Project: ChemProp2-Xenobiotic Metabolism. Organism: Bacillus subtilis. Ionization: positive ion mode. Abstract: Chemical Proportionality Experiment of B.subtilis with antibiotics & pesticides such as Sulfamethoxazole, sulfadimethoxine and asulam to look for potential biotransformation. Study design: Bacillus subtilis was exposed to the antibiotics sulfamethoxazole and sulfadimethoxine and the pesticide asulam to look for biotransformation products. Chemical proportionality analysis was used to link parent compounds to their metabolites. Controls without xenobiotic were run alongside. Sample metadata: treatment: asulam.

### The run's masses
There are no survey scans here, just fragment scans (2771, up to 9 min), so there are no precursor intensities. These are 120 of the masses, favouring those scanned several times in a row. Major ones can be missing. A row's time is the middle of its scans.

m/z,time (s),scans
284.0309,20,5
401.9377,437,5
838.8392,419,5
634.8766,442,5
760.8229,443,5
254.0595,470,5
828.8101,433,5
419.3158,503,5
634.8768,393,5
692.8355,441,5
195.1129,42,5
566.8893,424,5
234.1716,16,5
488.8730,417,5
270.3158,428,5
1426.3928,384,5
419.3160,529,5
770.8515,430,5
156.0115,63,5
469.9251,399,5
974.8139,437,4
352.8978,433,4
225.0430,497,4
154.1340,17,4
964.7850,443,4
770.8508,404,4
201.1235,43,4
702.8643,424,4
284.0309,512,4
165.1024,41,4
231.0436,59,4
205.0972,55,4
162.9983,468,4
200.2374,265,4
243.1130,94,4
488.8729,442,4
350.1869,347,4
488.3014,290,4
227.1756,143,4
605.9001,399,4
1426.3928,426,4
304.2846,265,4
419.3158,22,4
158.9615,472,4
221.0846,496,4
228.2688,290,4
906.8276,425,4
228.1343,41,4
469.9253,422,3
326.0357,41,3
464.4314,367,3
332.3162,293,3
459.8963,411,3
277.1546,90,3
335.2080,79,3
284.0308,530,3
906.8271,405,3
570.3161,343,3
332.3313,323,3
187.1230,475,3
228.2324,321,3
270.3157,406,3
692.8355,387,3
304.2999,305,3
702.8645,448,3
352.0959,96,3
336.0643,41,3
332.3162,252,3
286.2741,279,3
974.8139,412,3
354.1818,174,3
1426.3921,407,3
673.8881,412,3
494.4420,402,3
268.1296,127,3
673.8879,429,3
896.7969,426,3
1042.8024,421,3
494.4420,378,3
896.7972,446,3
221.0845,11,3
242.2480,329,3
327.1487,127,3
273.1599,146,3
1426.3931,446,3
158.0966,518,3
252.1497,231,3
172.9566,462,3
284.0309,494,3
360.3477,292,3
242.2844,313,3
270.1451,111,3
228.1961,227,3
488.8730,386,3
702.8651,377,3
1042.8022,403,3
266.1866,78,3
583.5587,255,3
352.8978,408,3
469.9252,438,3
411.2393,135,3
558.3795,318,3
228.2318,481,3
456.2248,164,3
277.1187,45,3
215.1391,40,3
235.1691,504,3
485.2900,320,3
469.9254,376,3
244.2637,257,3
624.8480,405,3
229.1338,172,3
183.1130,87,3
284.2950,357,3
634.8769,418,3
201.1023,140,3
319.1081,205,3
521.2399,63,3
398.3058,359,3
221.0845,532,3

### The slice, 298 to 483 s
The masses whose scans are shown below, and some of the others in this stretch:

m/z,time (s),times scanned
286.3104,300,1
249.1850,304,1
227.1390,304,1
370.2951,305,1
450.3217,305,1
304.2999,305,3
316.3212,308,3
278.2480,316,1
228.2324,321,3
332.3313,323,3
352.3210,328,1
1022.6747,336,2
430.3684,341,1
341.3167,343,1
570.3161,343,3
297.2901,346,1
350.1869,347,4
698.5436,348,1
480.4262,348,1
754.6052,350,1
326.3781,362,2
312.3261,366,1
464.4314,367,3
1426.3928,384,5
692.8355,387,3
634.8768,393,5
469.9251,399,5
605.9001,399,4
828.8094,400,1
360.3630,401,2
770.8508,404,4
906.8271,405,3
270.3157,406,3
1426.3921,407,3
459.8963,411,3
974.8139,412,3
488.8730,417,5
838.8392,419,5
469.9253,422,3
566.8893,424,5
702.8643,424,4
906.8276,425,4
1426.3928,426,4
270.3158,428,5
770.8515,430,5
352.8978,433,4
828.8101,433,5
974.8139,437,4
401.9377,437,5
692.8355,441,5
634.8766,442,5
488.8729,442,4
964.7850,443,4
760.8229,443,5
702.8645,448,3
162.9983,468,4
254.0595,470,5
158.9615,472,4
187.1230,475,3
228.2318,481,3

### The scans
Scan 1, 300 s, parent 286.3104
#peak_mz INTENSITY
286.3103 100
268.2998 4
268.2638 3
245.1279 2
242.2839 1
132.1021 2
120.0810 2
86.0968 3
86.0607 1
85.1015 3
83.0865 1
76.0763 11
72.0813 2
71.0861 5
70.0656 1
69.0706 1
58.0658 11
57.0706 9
C18H40NO+; most likely C18H39NO as [M+H]+. No structure assigned. Confidence 0.96.
Chance of each structure for C18H39NO [M+H]+:
  1-(pentadecylamino)propan-2-ol, CCCCCCCCCCCCCCCNCC(C)O, p=18%
  CCCCCCCCCCCCCC(C)NCC(C)O (in silico), p=3%
  not listed, p=79%
Annotated peaks:
  57.0706 = C4H9+
  58.0658 = C3H8N+
  69.0706 = C5H9+
  70.0656 = C4H8N+
  71.0861 = C5H11+
  72.0813 = C4H10N+
  76.0763 = C3H10NO+
  83.0865 = C6H11+
  85.1015 = C6H13+
  86.0968 = C5H12N+
  242.2839 = C16H36N+ (loss of C2H4O)
  268.2998 = C18H38N+ (loss of H2O)
  286.3103 = C18H40NO+ (precursor)

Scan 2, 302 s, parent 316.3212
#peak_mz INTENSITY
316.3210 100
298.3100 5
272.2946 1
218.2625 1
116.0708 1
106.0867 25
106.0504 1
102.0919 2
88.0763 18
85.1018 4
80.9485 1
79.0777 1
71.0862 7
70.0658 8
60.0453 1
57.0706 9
Composition C19H42NO2+; not identified further. Confidence 1.00.
Annotated peaks:
  57.0706 = C4H9+
  71.0862 = C5H11+
  85.1018 = C6H13+
  316.3210 = C19H42NO2+ (precursor)

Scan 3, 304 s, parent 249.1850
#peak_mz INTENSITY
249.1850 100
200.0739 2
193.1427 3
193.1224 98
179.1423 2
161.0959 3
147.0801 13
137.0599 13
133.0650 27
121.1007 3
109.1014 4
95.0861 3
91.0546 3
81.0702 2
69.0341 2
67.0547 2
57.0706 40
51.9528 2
C16H25O2+; most likely C16H24O2 as [M+H]+. No structure assigned. Confidence 0.96.
Chance of each structure for C16H24O2 [M+H]+:
  3',5'-Bis(tert-butyl)-4'-hydroxyacetophenone, CC(=O)c1cc(C(C)(C)C)c(O)c(C(C)(C)C)c1, p=42%
  1-(3,5-dibutyl-4-hydroxyphenyl)ethanone, CCCCc1cc(C(C)=O)cc(CCCC)c1O, p=3%
  not listed, p=55%
Annotated peaks:
  57.0706 = C4H9+
  133.0650 = C9H9O+
  137.0599 = C8H9O2+
  147.0801 = C10H11O+
  193.1224 = C12H17O2+ (loss of C4H8)
  249.1850 = C16H25O2+ (precursor)

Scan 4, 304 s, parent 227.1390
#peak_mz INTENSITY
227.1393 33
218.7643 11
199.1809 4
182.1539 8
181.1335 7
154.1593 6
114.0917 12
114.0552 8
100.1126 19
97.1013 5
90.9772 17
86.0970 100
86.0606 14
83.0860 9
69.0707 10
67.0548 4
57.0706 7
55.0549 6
C11H19N2O3+; most likely C11H18N2O3 as [M+H]+. No structure assigned. Confidence 0.80. Class: Carboxylic acids and derivatives.
Chance of each structure for C11H18N2O3 [M+H]+:
  cyclo(L-Leu-L-4-Hyp), CC(C)CC1NC(=O)C2CC(O)CN2C1=O, p=15%
  CC(C)CC1NC(=O)C2C(O)CCN2C1=O, p=11%
  CCC(C)C1NC(=O)C2CC(O)CN2C1=O, p=6%
  CCC(C)C1NC(=O)C2C(O)CCN2C1=O, p=4%
  CC(C)CC1N=C(O)C2CCC(O)N2C1=O, p=3%
  not listed, p=61%
Annotated peaks:
  55.0549 = C4H7+
  57.0706 = C4H9+
  67.0548 = C5H7+
  69.0707 = C5H9+
  83.0860 = C6H11+
  86.0606 = C4H8NO+
  86.0970 = C5H12N+
  97.1013 = C7H13+
  100.1126 = C6H14N+
  114.0552 = C5H8NO2+
  114.0917 = C6H12NO+
  181.1335 = C10H17N2O+ (loss of CH2O2)
  227.1393 = C11H19N2O3+ (precursor)

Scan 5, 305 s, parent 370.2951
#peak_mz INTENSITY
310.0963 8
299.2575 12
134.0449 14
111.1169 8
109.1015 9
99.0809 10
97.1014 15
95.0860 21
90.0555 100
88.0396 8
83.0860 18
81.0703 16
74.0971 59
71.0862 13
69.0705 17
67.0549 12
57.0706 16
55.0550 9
Composition C21H40NO4+; not identified further. Confidence 1.00. Class: Carboxylic acids and derivatives.
Annotated peaks:
  55.0550 = C4H7+
  57.0706 = C4H9+
  67.0549 = C5H7+
  69.0705 = C5H9+
  71.0862 = C5H11+
  74.0971 = C4H12N+
  81.0703 = C6H9+
  83.0860 = C6H11+
  88.0396 = C3H6NO2+
  90.0555 = C3H8NO2+
  95.0860 = C7H11+
  97.1014 = C7H13+
  99.0809 = C6H11O+
  109.1015 = C8H13+
  111.1169 = C8H15+
  134.0449 = C4H8NO4+

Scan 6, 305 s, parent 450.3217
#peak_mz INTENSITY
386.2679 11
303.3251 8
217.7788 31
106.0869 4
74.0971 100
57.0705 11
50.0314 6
Tentative composition C26H44NO5+. Confidence 0.52.
Annotated peaks:
  57.0705 = C4H9+
  74.0971 = C4H12N+

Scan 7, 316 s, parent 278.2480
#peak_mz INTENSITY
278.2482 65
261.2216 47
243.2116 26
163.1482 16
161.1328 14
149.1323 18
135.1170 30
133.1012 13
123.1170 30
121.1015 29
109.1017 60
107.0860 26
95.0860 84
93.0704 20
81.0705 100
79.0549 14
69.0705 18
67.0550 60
Composition C18H32NO+; not identified further. Confidence 0.98. Class: Fatty Acyls.
Annotated peaks:
  67.0550 = C5H7+
  69.0705 = C5H9+
  79.0549 = C6H7+
  81.0705 = C6H9+
  93.0704 = C7H9+
  95.0860 = C7H11+
  107.0860 = C8H11+
  109.1017 = C8H13+
  121.1015 = C9H13+
  123.1170 = C9H15+
  133.1012 = C10H13+
  135.1170 = C10H15+
  149.1323 = C11H17+
  161.1328 = C12H17+
  163.1482 = C12H19+
  243.2116 = C18H27+ (loss of H2O + NH3)
  261.2216 = C18H29O+ (loss of NH3)
  278.2482 = C18H32NO+ (precursor)

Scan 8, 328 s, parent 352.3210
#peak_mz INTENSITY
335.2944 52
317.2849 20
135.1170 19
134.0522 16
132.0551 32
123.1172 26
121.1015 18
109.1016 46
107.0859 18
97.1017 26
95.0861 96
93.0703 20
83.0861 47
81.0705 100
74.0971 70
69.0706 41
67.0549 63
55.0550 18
Composition C22H42NO2+; not identified further. Confidence 1.00. Class: Fatty Acyls.
Annotated peaks:
  55.0550 = C4H7+
  67.0549 = C5H7+
  69.0706 = C5H9+
  81.0705 = C6H9+
  83.0861 = C6H11+
  93.0703 = C7H9+
  95.0861 = C7H11+
  97.1017 = C7H13+
  107.0859 = C8H11+
  109.1016 = C8H13+
  121.1015 = C9H13+
  123.1172 = C9H15+
  135.1170 = C10H15+
  317.2849 = C22H37O+ (loss of H2O + NH3)
  335.2944 = C22H39O2+ (loss of NH3)

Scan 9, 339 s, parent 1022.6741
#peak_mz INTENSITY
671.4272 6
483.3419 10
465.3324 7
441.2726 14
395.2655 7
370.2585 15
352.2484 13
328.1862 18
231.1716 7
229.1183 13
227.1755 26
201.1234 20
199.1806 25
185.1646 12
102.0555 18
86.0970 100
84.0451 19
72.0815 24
C52H92N7O13+; most likely C52H91N7O13 as [M+H]+. No structure assigned. Confidence 0.99. Class: Peptidomimetics.
Chance of each structure for C52H91N7O13 [M+H]+:
  CC(C)CCCCCCCCCC1CC(=O)NC(CCC(=O)O)C(=O)NC(CC(C)C)C(=O)NC(CC(C)C)C(=O)NC(C(C)C)C(=O)NC(CC(=O)O)C(=O)NC(CC(C)C)C(=O)NC(C(C)C)C(=O)O1, p=44%
  CCC(C)CCCCCCCCC1CC(=O)NC(CCC(=O)O)C(=O)NC(CC(C)C)C(=O)NC(CC(C)C)C(=O)NC(C(C)C)C(=O)NC(CC(=O)O)C(=O)NC(CC(C)C)C(=O)NC(C(C)C)C(=O)O1, p=12%
  CCCCCCCCCCCCCC1OC(=O)C(CC(C)C)NC(=O)C(CC(C)C)NC(=O)C(CC(=O)O)NC(=O)C(C(C)C)NC(=O)C(CC(C)C)NC(=O)C(C(C)C)NC(=O)C(CCC(=O)O)NC1=O, p=4%
  not listed, p=40%
Annotated peaks:
  72.0815 = C4H10N+
  84.0451 = C4H6NO+
  86.0970 = C5H12N+
  102.0555 = C4H8NO2+
  185.1646 = C10H21N2O+
  199.1806 = C11H23N2O+
  201.1234 = C9H17N2O3+
  227.1755 = C12H23N2O2+
  229.1183 = C10H17N2O4+
  231.1716 = C11H23N2O3+
  328.1862 = C13H24N6O4+•
  352.2484 = C20H34NO4+
  370.2585 = C18H34N4O4+•
  441.2726 = C21H37N4O6+
  465.3324 = C26H45N2O5+
  671.4272 = C38H59N2O8+

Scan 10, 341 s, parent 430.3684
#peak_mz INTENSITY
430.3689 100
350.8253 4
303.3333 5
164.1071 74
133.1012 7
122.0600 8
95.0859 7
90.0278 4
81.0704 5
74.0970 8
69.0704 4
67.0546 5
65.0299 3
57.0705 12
Composition C28H48NO2+; not identified further. Confidence 1.00.
Annotated peaks:
  57.0705 = C4H9+
  67.0546 = C5H7+
  69.0704 = C5H9+
  74.0970 = C4H12N+
  81.0704 = C6H9+
  95.0859 = C7H11+
  122.0600 = C7H8NO+
  133.1012 = C10H13+
  164.1071 = C10H14NO+
  430.3689 = C28H48NO2+ (precursor)

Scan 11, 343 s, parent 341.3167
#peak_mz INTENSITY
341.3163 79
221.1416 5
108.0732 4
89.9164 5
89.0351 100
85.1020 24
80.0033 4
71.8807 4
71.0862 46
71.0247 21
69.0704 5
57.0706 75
C20H41N2O2+; most likely C20H40N2O2 as [M+H]+. No structure assigned. Confidence 0.95.
Annotated peaks:
  57.0706 = C4H9+
  69.0704 = C5H9+
  71.0247 = C2H3N2O+
  71.0862 = C5H11+
  85.1020 = C6H13+
  89.0351 = C2H5N2O2+
  341.3163 = C20H41N2O2+ (precursor)

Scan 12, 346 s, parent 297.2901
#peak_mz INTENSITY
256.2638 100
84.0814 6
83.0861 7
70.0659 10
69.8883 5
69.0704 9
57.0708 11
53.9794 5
Composition C18H37N2O+; not identified further. This ion alone may not settle the call. Confidence 0.91.
Annotated peaks:
  57.0708 = C4H9+
  69.0704 = C5H9+
  70.0659 = C4H8N+
  83.0861 = C6H11+
  84.0814 = C5H10N+
  256.2638 = C16H34NO+ (loss of C2H3N)

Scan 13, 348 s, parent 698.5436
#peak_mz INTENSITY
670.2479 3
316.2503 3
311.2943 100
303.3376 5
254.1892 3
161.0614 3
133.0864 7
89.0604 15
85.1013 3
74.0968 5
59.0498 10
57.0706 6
C36H76NO11+; most likely C36H72O11 as [M+NH4]+. No structure assigned. Confidence 0.95. Class: Fatty Acyls.
Chance of each structure for C36H72O11 [M+NH4]+:
  CCCCCCCCCCCCCCCCCC(=O)OCCOCCOCCOCCOCCOCCOCCOCCOCCO, p=49%
  not listed, p=51%
Annotated peaks:
  57.0706 = C4H9+
  59.0498 = C3H7O+
  89.0604 = C4H9O2+
  133.0864 = C6H13O3+
  311.2943 = C20H39O2+

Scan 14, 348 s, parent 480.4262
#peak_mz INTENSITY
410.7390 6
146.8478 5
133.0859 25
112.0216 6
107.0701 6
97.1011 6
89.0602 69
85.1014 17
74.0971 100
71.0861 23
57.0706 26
Composition C26H58NO6+; not identified further. Confidence 0.98. Class: Organooxygen compounds.
Annotated peaks:
  57.0706 = C4H9+
  71.0861 = C5H11+
  85.1014 = C6H13+
  97.1011 = C7H13+
  107.0701 = C4H11O3+

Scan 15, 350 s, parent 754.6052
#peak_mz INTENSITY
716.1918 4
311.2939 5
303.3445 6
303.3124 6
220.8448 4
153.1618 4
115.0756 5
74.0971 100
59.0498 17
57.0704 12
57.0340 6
By mass alone: 57.0704 C4H9+, 57.0340 C3H5O+.

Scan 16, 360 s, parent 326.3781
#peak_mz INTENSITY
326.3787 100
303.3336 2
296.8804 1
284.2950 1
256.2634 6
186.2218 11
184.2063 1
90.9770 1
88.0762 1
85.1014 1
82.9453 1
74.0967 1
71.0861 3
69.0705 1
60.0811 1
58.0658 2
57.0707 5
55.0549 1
Composition C22H48N+; not identified further. Confidence 0.99. Class: Organonitrogen compounds.
Annotated peaks:
  55.0549 = C4H7+
  57.0707 = C4H9+
  58.0658 = C3H8N+
  60.0811 = C3H10N+
  69.0705 = C5H9+
  71.0861 = C5H11+
  74.0967 = C4H12N+
  85.1014 = C6H13+
  184.2063 = C12H26N+
  186.2218 = C12H28N+
  326.3787 = C22H48N+ (precursor)

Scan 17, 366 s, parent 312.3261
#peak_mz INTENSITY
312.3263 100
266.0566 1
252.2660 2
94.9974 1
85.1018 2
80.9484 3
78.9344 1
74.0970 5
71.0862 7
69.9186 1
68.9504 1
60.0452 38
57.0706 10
C20H42NO+; most likely C20H41NO as [M+H]+. No structure assigned. Confidence 0.97.
Chance of each structure for C20H41NO [M+H]+:
  N-octadecylacetamide, CCCCCCCCCCCCCCCCCCNC(C)=O, p=46%
  not listed, p=54%
Annotated peaks:
  57.0706 = C4H9+
  60.0452 = C2H6NO+
  71.0862 = C5H11+
  74.0970 = C4H12N+
  85.1018 = C6H13+
  312.3263 = C20H42NO+ (precursor)

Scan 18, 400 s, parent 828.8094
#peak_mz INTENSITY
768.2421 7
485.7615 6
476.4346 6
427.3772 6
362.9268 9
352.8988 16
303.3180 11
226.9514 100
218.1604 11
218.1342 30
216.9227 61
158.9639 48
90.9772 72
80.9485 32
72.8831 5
Likely salt cluster ion: C11H11O22ClNa13+. Confidence 0.81.

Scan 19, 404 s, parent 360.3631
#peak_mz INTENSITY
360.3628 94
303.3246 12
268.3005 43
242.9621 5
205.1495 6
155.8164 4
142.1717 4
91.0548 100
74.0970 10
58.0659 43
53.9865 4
Cetalkonium, CCCCCCCCCCCCCCCC[N+](C)(C)Cc1ccccc1 or a close isomer (C25H46N, [M]+). Confidence 0.95. Class: Benzene and substituted derivatives.
Annotated peaks:
  58.0659 = C3H8N+
  74.0970 = C4H12N+
  91.0548 = C7H7+
  268.3005 = C18H38N+ (loss of C7H8)
  360.3628 = C25H46N+ (precursor)

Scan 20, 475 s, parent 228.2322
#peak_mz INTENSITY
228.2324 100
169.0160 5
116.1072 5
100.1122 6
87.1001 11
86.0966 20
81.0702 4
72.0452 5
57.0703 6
Composition C14H30NO+; not identified further. Confidence 1.00.
Annotated peaks:
  57.0703 = C4H9+
  72.0452 = C3H6NO+
  81.0702 = C6H9+
  86.0966 = C5H12N+
  100.1122 = C6H14N+
  116.1072 = C6H14NO+
  228.2324 = C14H30NO+ (precursor)

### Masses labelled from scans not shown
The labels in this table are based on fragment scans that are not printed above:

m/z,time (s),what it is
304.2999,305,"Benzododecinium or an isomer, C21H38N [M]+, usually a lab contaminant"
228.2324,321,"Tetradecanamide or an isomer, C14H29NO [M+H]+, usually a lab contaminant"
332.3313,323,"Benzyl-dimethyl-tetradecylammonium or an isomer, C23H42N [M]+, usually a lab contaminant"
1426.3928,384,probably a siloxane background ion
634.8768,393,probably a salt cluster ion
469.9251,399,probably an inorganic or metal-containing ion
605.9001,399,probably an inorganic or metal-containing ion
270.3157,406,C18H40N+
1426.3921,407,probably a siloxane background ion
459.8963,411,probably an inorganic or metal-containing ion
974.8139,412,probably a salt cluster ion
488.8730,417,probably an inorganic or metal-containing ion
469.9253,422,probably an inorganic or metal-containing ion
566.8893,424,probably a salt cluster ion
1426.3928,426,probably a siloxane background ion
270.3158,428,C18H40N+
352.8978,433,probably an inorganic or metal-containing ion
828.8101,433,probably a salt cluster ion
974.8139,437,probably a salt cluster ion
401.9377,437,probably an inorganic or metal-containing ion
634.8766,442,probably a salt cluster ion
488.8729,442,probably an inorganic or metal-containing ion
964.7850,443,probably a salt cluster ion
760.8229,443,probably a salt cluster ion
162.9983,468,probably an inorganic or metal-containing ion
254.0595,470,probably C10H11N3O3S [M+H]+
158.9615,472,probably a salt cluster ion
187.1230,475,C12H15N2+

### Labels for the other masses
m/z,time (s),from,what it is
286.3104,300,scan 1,probably C18H39NO [M+H]+
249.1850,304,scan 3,probably C16H24O2 [M+H]+
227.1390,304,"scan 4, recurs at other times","probably C11H18N2O3 [M+H]+ (perhaps background, or a peak's tail)"
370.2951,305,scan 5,C21H40NO4+
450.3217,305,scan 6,tentatively C26H44NO5+
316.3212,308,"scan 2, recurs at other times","C19H42NO2+ (perhaps background, or a peak's tail)"
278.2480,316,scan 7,C18H32NO+
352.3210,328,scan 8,C22H42NO2+
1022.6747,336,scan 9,probably C52H91N7O13 [M+H]+
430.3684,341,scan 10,C28H48NO2+
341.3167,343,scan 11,probably C20H40N2O2 [M+H]+
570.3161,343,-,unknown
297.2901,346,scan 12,probably C18H37N2O+
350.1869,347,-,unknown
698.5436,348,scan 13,probably C36H72O11 [M+NH4]+
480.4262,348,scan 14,C26H58NO6+
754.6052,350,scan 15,unknown
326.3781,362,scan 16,C22H48N+
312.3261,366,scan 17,probably C20H41NO [M+H]+
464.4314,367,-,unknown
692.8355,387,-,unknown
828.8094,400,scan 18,probably a salt cluster ion
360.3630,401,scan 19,"Cetalkonium or an isomer, C25H46N [M]+, usually a lab contaminant"
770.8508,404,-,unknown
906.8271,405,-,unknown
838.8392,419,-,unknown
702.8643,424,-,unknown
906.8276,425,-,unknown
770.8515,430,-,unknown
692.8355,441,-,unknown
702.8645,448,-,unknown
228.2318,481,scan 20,C14H30NO+